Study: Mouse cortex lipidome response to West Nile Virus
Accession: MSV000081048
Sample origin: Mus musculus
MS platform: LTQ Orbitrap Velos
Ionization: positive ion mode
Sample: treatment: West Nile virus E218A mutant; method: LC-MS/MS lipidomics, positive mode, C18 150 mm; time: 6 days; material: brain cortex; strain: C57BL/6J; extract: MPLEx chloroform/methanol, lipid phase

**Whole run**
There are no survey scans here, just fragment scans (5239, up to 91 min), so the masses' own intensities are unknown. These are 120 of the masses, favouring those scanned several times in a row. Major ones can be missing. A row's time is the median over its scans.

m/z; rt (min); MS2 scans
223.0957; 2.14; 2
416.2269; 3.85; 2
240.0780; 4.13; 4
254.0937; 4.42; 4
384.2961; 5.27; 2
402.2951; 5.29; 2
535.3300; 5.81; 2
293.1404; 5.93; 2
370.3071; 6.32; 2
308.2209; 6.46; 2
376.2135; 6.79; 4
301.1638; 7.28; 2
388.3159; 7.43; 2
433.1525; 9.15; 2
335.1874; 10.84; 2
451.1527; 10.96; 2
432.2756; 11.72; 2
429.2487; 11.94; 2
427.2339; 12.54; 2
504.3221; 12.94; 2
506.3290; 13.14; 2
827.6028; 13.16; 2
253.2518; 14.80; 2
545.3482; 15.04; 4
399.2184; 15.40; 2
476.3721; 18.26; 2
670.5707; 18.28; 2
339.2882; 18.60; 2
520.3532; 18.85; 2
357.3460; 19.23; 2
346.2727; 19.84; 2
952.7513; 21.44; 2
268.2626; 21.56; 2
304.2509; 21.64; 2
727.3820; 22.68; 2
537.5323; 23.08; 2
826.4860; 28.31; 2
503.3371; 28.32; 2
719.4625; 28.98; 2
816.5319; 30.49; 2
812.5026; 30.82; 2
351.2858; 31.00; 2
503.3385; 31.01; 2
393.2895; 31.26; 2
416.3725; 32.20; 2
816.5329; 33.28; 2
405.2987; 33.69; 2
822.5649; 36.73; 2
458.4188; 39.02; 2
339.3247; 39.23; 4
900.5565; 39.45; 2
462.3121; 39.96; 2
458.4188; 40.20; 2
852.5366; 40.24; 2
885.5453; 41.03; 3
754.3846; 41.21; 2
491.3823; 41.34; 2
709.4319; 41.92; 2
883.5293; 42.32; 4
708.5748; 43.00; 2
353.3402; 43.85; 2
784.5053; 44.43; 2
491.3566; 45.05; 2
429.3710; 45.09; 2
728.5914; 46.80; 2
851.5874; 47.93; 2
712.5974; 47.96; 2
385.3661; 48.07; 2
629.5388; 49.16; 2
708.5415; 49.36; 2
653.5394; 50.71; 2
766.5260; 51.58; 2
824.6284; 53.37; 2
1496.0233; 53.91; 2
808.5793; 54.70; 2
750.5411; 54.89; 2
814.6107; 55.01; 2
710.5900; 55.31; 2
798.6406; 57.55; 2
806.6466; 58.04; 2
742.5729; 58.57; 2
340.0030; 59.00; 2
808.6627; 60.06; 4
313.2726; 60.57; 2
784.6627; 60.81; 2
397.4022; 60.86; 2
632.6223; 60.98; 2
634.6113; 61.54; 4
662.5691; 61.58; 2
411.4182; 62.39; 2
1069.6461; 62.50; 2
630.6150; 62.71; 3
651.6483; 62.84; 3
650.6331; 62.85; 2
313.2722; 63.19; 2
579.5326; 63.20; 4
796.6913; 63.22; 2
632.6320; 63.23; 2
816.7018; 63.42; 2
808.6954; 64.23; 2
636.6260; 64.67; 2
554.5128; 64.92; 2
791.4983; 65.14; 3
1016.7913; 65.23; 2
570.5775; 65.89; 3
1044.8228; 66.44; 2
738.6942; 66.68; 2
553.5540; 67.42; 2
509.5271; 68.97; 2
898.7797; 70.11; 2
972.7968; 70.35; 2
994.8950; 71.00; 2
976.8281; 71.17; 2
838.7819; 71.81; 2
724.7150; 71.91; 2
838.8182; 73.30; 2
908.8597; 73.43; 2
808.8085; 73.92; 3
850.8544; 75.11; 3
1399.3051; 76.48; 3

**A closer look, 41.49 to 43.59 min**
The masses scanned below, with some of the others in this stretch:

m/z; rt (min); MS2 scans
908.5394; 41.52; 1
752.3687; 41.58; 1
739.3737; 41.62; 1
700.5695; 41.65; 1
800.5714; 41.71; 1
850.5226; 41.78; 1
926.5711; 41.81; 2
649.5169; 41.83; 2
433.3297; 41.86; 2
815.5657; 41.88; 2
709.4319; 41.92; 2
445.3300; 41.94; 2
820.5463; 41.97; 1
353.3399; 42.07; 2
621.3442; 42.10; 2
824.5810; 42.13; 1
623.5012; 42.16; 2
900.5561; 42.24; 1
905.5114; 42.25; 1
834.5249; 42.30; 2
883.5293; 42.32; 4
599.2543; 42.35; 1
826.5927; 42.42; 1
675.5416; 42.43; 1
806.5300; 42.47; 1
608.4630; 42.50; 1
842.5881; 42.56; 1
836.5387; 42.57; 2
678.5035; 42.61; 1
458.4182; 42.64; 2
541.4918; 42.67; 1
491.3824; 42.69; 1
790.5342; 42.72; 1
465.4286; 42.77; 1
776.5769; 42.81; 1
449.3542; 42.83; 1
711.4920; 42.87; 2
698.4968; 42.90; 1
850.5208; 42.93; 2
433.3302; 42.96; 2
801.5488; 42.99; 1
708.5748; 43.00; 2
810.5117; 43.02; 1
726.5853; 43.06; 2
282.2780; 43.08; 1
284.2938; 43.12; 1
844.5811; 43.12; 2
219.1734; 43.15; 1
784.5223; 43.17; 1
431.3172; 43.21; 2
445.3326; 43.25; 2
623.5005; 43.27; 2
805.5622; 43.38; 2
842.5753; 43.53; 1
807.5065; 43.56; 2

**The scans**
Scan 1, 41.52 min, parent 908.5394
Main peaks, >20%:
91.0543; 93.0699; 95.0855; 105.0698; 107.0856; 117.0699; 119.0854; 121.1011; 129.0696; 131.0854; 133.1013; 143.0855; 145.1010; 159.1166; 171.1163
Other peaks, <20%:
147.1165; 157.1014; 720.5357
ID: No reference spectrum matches. No confident formula. Fragments with one fitting formula: 171.1163 C13H15+, 159.1166 C12H15+, 157.1014 C12H13+, 147.1165 C11H15+, 145.1010 C11H13+, 143.0855 C11H11+, 133.1013 C10H13+, 131.0854 C10H11+, 129.0696 C10H9+, 121.1011 C9H13+, 119.0854 C9H11+, 117.0699 C9H9+, 107.0856 C8H11+, 105.0698 C8H9+, 95.0855 C7H11+, 93.0699 C7H9+, 91.0543 C7H7+.

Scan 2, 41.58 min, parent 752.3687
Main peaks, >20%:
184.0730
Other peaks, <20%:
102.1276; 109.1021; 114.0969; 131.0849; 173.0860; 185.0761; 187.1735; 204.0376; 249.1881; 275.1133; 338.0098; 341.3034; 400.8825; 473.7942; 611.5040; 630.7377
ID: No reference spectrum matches. No confident formula. Fragments with one fitting formula: 131.0849 C10H11+, 102.1276 C6H16N+.

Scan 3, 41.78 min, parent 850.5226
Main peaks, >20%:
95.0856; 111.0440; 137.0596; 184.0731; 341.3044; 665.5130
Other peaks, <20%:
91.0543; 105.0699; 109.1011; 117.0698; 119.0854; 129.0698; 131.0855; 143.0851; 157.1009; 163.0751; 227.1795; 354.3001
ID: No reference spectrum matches. No confident formula. Fragments with one fitting formula: 157.1009 C12H13+, 143.0851 C11H11+, 131.0855 C10H11+, 129.0698 C10H9+, 119.0854 C9H11+, 117.0698 C9H9+, 111.0440 C6H7O2+, 109.1011 C8H13+, 105.0699 C8H9+, 95.0856 C7H11+, 91.0543 C7H7+.

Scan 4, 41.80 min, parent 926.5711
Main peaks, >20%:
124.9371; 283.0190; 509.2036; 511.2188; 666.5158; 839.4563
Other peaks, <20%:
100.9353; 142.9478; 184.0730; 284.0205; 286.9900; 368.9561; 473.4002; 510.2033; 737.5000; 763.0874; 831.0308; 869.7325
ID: Best ion formula, uncertain: C49H85NO13P+. Another ion of the same compound would help confirm this.

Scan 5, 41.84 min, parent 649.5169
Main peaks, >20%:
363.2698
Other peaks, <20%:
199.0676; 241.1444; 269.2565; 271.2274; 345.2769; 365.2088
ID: Best ion formula, uncertain: C43H69O4+. (p = 0.55).
Peak formulas, by exact mass:
  m/z 363.2698 C26H35O+
  m/z 271.2274 C16H31O3+
  m/z 241.1444 C13H21O4+

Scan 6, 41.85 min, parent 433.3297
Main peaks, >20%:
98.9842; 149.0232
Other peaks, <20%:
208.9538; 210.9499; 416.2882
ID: Best ion formula, uncertain: C27H45O4+. (p = 0.58).
Peak formulas, by exact mass:
  m/z 149.0232 C8H5O3+
Candidates for C27H44O4 [M+H]+, with the chance of each:
  2-O-decyl 1-O-nonyl benzene-1,2-dicarboxylate, CCCCCCCCCCOC(=O)c1ccccc1C(=O)OCCCCCCCCC: 0.16
  other: 0.84

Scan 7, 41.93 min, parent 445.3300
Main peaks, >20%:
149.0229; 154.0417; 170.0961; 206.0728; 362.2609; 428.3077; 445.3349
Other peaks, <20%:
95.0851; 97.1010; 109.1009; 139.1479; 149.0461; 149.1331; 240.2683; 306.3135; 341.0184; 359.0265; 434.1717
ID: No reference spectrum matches. No confident formula. Fragments with one fitting formula: 170.0961 C12H12N+, 97.1010 C7H13+.

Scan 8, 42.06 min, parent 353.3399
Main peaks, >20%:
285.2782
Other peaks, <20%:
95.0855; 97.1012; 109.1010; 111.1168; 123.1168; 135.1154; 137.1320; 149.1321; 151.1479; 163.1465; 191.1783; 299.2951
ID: C23H45O2+; most likely C23H44O2 as [M+H]+. No structure assigned. (p = 0.88).
Peak formulas, by exact mass:
  m/z 299.2951 C19H39O2+ loss of C4H6
  m/z 285.2782 C18H37O2+ loss of C5H8
  m/z 151.1479 C11H19+
  m/z 137.1320 C10H17+
  m/z 123.1168 C9H15+
  m/z 111.1168 C8H15+
  m/z 109.1010 C8H13+
  m/z 97.1012 C7H13+
  m/z 95.0855 C7H11+

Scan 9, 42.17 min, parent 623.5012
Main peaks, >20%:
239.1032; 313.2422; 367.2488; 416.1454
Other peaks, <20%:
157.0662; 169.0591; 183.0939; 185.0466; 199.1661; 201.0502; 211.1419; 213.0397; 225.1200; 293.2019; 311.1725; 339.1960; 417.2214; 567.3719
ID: Ion formula C41H67O4+; adduct and structure open. A better scan would help confirm this. Some main peaks are unassigned, so the spectrum may be mixed.

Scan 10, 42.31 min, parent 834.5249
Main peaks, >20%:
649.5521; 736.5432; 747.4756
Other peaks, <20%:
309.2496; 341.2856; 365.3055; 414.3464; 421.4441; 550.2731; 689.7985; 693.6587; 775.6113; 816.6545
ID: Best ion formula, uncertain: C46H77NO10P+.

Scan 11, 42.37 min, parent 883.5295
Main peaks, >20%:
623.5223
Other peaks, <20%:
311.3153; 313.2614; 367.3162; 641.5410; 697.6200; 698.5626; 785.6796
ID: Likely the lipid PI 38:6 (C47H79O13P, [M+H]+). A better scan would help confirm this. (p = 0.90).
Peak formulas, by exact mass:
  m/z 623.5223 C38H71O6+

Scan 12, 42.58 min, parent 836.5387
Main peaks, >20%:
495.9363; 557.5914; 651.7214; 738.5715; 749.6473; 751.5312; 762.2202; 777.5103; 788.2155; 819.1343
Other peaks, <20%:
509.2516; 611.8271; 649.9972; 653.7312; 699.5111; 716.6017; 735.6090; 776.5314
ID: Best ion formula, uncertain: C44H80NNaO10P+.

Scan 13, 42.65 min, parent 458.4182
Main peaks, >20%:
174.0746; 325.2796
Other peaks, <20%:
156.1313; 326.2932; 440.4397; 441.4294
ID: Ion formula C27H56NO4+; adduct and structure open. A better scan would help confirm this. Some main peaks are unassigned, so the spectrum may be mixed.

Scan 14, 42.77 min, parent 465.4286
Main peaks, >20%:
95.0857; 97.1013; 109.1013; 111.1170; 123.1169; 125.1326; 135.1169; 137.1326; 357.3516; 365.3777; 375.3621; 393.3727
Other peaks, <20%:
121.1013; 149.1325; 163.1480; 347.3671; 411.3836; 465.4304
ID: Best ion formula, uncertain: C30H57O3+. (p = 0.58).
Peak formulas, by exact mass:
  m/z 465.4304 C30H57O3+ precursor
  m/z 411.3836 C26H51O3+ loss of C4H6
  m/z 393.3727 C26H49O2+ loss of C4H8O
  m/z 375.3621 C26H47O+ loss of C4H10O2
  m/z 365.3777 C25H49O+
  m/z 347.3671 C25H47+
  m/z 163.1480 C12H19+
  m/z 149.1325 C11H17+
  m/z 137.1326 C10H17+
  m/z 135.1169 C10H15+
  m/z 125.1326 C9H17+
  m/z 123.1169 C9H15+
  m/z 121.1013 C9H13+
  m/z 111.1170 C8H15+
  m/z 109.1013 C8H13+
  m/z 97.1013 C7H13+
  m/z 95.0857 C7H11+

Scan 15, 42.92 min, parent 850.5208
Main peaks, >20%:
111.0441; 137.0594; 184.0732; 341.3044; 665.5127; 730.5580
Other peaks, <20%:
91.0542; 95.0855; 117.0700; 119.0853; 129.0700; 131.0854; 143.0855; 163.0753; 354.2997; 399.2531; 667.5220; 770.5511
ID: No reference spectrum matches. No confident formula. Fragments with one fitting formula: 143.0855 C11H11+, 131.0854 C10H11+, 129.0700 C10H9+, 119.0853 C9H11+, 117.0700 C9H9+, 111.0441 C6H7O2+, 95.0855 C7H11+, 91.0542 C7H7+.

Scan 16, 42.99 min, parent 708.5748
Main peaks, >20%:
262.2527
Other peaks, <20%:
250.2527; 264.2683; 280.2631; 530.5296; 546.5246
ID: Likely the lipid HexCer 36:2;O2 (C42H79NO8, [M+H-H2O]+). (p = 0.76).
Peak formulas, by exact mass:
  m/z 280.2631 C18H34NO+
  m/z 264.2683 C18H34N+
  m/z 262.2527 C18H32N+
  m/z 250.2527 C17H32N+

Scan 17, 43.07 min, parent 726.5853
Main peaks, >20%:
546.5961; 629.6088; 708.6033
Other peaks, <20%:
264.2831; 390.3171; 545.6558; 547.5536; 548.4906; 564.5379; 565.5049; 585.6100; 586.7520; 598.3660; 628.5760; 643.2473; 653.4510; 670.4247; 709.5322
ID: Best ion formula, uncertain: C42H80NO8+. Some main peaks are unassigned, so the spectrum may be mixed.

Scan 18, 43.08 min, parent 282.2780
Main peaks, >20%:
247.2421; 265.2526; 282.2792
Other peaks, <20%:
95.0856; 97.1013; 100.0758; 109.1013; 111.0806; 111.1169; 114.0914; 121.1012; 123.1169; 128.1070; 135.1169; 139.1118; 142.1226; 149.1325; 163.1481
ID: A weak lead: FA 18:1 amide, C18H35NO, [M+H]+. (p = 0.50).
Peak formulas, by exact mass:
  m/z 282.2792 C18H36NO+ precursor
  m/z 265.2526 C18H33O+ loss of NH3
  m/z 247.2421 C18H31+ loss of H2O + NH3
  m/z 149.1325 C11H17+
  m/z 142.1226 C8H16NO+
  m/z 139.1118 C9H15O+
  m/z 135.1169 C10H15+
  m/z 128.1070 C7H14NO+
  m/z 123.1169 C9H15+
  m/z 121.1012 C9H13+
  m/z 114.0914 C6H12NO+
  m/z 111.1169 C8H15+
  m/z 111.0806 C7H11O+
  m/z 109.1013 C8H13+
  m/z 100.0758 C5H10NO+
  m/z 97.1013 C7H13+
  m/z 95.0856 C7H11+

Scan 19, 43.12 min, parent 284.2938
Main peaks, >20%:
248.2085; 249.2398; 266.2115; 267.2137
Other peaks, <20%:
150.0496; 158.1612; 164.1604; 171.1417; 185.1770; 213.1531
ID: Best ion formula, uncertain: C18H38NO+. A better scan would help confirm this. Some main peaks are unassigned, so the spectrum may be mixed.

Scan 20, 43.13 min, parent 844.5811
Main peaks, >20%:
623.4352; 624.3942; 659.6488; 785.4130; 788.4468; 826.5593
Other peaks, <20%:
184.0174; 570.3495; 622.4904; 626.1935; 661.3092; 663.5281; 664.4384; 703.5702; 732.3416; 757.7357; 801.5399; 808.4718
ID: Best ion formula, uncertain: C49H83NO8P+. A better scan would help confirm this.

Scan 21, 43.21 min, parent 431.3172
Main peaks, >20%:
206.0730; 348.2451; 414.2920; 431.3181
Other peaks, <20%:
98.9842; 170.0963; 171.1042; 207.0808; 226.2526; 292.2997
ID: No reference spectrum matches. Ranked ion formulas (unconfirmed): C27H44ClN2+, score 0.48. Mass differences fit NH3 to 414.2920. Fragments with one fitting formula: 170.0963 C12H12N+.

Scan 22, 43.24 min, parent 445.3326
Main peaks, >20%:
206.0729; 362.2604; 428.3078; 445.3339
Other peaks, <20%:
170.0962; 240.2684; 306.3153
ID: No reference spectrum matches. Ranked ion formulas (unconfirmed): C28H46ClN2+, score 0.62. If right, neutral C28H45ClN2, [M+H]+. If C28H46ClN2+: fragments: 428.3078 C28H43ClN+, 362.2604 C23H37ClN+, 306.3153 C21H40N+, 240.2684 C16H34N+, 206.0729 C12H13ClN+, 170.0962 C12H12N+. Mass differences fit NH3 to 428.3078.

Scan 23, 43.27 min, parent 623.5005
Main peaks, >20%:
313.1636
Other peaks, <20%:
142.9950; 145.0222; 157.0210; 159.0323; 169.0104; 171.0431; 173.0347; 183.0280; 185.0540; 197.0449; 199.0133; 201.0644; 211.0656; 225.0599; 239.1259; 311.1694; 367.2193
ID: Ion formula C41H67O4+; adduct and structure open. A better scan would help confirm this. Some main peaks are unassigned, so the spectrum may be mixed.

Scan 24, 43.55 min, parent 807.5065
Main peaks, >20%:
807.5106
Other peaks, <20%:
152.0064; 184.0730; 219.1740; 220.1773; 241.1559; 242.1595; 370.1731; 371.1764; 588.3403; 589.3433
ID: Best ion formula, uncertain: C48H69N3NaO6+. What was isolated is the M+1 isotope of that ion. (p = 0.63)

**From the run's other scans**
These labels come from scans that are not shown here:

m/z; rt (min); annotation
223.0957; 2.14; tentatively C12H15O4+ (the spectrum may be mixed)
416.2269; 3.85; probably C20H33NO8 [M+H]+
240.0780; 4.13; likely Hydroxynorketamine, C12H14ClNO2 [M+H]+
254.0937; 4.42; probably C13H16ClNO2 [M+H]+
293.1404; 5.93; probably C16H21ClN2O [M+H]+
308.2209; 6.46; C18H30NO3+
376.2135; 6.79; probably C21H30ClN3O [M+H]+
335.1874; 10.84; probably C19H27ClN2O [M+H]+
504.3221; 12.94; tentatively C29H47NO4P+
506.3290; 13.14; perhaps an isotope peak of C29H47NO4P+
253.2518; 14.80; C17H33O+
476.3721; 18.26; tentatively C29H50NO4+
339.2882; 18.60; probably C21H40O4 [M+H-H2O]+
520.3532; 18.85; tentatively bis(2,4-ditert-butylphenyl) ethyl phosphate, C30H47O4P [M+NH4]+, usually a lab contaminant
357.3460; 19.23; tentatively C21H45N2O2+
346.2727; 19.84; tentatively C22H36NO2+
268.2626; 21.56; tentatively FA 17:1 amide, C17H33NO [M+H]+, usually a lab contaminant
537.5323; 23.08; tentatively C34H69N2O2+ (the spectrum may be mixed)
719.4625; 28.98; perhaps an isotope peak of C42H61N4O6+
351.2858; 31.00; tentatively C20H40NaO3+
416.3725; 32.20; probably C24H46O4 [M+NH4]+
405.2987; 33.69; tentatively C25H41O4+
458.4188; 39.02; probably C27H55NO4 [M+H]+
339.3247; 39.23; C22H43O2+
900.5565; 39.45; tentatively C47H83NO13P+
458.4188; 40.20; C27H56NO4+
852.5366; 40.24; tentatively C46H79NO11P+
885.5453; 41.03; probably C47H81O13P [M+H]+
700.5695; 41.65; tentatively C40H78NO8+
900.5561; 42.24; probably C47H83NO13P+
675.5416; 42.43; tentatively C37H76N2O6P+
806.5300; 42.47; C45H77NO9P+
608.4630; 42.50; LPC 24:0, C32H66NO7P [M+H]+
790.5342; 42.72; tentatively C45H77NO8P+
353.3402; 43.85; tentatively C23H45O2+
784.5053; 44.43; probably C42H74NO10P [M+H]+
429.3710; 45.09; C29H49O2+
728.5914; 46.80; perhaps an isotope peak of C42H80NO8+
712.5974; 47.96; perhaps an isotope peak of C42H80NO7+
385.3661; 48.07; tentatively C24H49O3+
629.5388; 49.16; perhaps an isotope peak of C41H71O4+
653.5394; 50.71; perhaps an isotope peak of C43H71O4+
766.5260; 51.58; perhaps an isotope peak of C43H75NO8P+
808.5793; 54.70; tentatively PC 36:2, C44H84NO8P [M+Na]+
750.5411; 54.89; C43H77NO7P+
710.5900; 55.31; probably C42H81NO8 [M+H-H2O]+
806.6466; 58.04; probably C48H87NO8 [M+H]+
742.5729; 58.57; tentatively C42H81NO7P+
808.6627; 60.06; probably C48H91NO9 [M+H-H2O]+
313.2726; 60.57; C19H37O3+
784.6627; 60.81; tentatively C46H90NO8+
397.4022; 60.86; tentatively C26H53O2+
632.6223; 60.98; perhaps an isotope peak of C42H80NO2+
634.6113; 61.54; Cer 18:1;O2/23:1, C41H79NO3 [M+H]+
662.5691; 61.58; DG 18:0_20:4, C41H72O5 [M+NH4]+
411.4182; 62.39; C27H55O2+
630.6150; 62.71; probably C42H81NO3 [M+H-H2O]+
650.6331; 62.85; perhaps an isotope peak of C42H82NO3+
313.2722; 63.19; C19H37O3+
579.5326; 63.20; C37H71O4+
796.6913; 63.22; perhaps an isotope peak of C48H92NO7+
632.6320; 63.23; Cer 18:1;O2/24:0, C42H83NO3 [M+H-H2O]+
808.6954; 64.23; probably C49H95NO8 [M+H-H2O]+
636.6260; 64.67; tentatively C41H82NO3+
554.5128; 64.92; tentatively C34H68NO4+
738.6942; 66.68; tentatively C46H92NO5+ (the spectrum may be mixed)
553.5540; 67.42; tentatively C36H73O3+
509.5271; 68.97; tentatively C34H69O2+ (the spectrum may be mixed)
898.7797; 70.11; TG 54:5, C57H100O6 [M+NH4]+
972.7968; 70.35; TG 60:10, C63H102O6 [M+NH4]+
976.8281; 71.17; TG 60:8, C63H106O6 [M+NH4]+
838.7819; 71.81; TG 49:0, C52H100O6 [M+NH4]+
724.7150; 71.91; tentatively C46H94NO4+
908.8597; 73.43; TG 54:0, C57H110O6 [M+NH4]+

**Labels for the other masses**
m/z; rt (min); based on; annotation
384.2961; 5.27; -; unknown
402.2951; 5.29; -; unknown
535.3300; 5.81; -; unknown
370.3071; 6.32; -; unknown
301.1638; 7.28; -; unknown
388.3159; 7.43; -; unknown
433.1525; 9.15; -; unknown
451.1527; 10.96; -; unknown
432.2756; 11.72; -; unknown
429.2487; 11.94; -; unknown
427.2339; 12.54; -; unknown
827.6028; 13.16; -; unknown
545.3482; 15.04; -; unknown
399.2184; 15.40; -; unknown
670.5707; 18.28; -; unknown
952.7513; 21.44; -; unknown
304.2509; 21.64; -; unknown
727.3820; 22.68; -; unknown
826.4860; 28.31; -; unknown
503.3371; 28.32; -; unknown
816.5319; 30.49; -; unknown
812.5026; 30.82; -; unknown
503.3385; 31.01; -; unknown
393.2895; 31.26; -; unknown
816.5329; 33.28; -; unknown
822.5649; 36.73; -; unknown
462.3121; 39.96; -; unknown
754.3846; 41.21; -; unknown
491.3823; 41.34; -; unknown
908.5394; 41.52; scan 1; unknown
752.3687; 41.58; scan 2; unknown
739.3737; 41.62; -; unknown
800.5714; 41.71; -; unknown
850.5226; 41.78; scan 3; unknown
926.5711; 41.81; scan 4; tentatively C49H85NO13P+
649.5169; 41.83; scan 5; tentatively C43H69O4+
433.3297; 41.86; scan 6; tentatively C27H45O4+
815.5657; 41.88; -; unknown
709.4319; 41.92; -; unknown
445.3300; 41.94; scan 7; unknown
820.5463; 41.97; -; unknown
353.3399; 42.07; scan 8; probably C23H44O2 [M+H]+
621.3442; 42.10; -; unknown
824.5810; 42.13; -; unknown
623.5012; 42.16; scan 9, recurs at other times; probably C41H67O4+ (the spectrum may be mixed) (perhaps background, or a peak's tail)
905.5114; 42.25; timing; probably [M+Na]+ of the molecule that gives 883.5293 (likely PI 38:6)
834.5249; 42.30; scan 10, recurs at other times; tentatively C46H77NO10P+ (perhaps background, or a peak's tail)
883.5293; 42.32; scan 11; likely PI 38:6, C47H79O13P [M+H]+
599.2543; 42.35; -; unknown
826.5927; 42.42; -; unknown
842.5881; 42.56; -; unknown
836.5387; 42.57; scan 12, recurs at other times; tentatively C44H80NNaO10P+ (perhaps background, or a peak's tail)
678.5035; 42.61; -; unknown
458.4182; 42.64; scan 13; probably C27H56NO4+ (the spectrum may be mixed)
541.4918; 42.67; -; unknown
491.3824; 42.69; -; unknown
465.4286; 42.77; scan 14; tentatively C30H57O3+
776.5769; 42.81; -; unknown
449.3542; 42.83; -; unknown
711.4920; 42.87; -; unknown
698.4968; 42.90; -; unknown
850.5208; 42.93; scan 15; unknown
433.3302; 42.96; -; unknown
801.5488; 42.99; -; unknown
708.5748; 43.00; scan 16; likely HexCer 36:2;O2, C42H79NO8 [M+H-H2O]+
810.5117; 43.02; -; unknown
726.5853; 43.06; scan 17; tentatively C42H80NO8+ (the spectrum may be mixed)
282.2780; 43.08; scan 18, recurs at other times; tentatively FA 18:1 amide, C18H35NO [M+H]+, usually a lab contaminant (perhaps background, or a peak's tail)
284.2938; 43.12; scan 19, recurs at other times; tentatively C18H38NO+ (the spectrum may be mixed) (perhaps background, or a peak's tail)
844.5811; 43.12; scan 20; tentatively C49H83NO8P+
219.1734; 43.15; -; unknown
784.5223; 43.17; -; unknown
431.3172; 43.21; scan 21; unknown
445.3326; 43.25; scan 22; unknown
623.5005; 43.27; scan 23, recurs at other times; probably C41H67O4+ (the spectrum may be mixed) (perhaps background, or a peak's tail)
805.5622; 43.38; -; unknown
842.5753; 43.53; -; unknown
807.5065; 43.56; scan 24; perhaps an isotope peak of C48H69N3NaO6+
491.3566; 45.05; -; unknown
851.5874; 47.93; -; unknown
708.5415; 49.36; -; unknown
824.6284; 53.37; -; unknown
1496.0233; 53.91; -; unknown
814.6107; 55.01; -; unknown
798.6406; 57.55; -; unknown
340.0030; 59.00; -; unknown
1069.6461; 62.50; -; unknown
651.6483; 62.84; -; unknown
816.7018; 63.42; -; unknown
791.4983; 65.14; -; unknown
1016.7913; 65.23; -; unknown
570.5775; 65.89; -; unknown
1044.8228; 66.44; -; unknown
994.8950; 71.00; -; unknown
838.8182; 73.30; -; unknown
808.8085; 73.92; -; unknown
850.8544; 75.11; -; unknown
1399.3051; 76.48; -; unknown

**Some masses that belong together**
- At 42.32 min, 2 masses probably come from one molecule, likely PI 38:6 (C47H79O13P): 883.5293 [M+H]+ and 905.5114 [M+Na]+.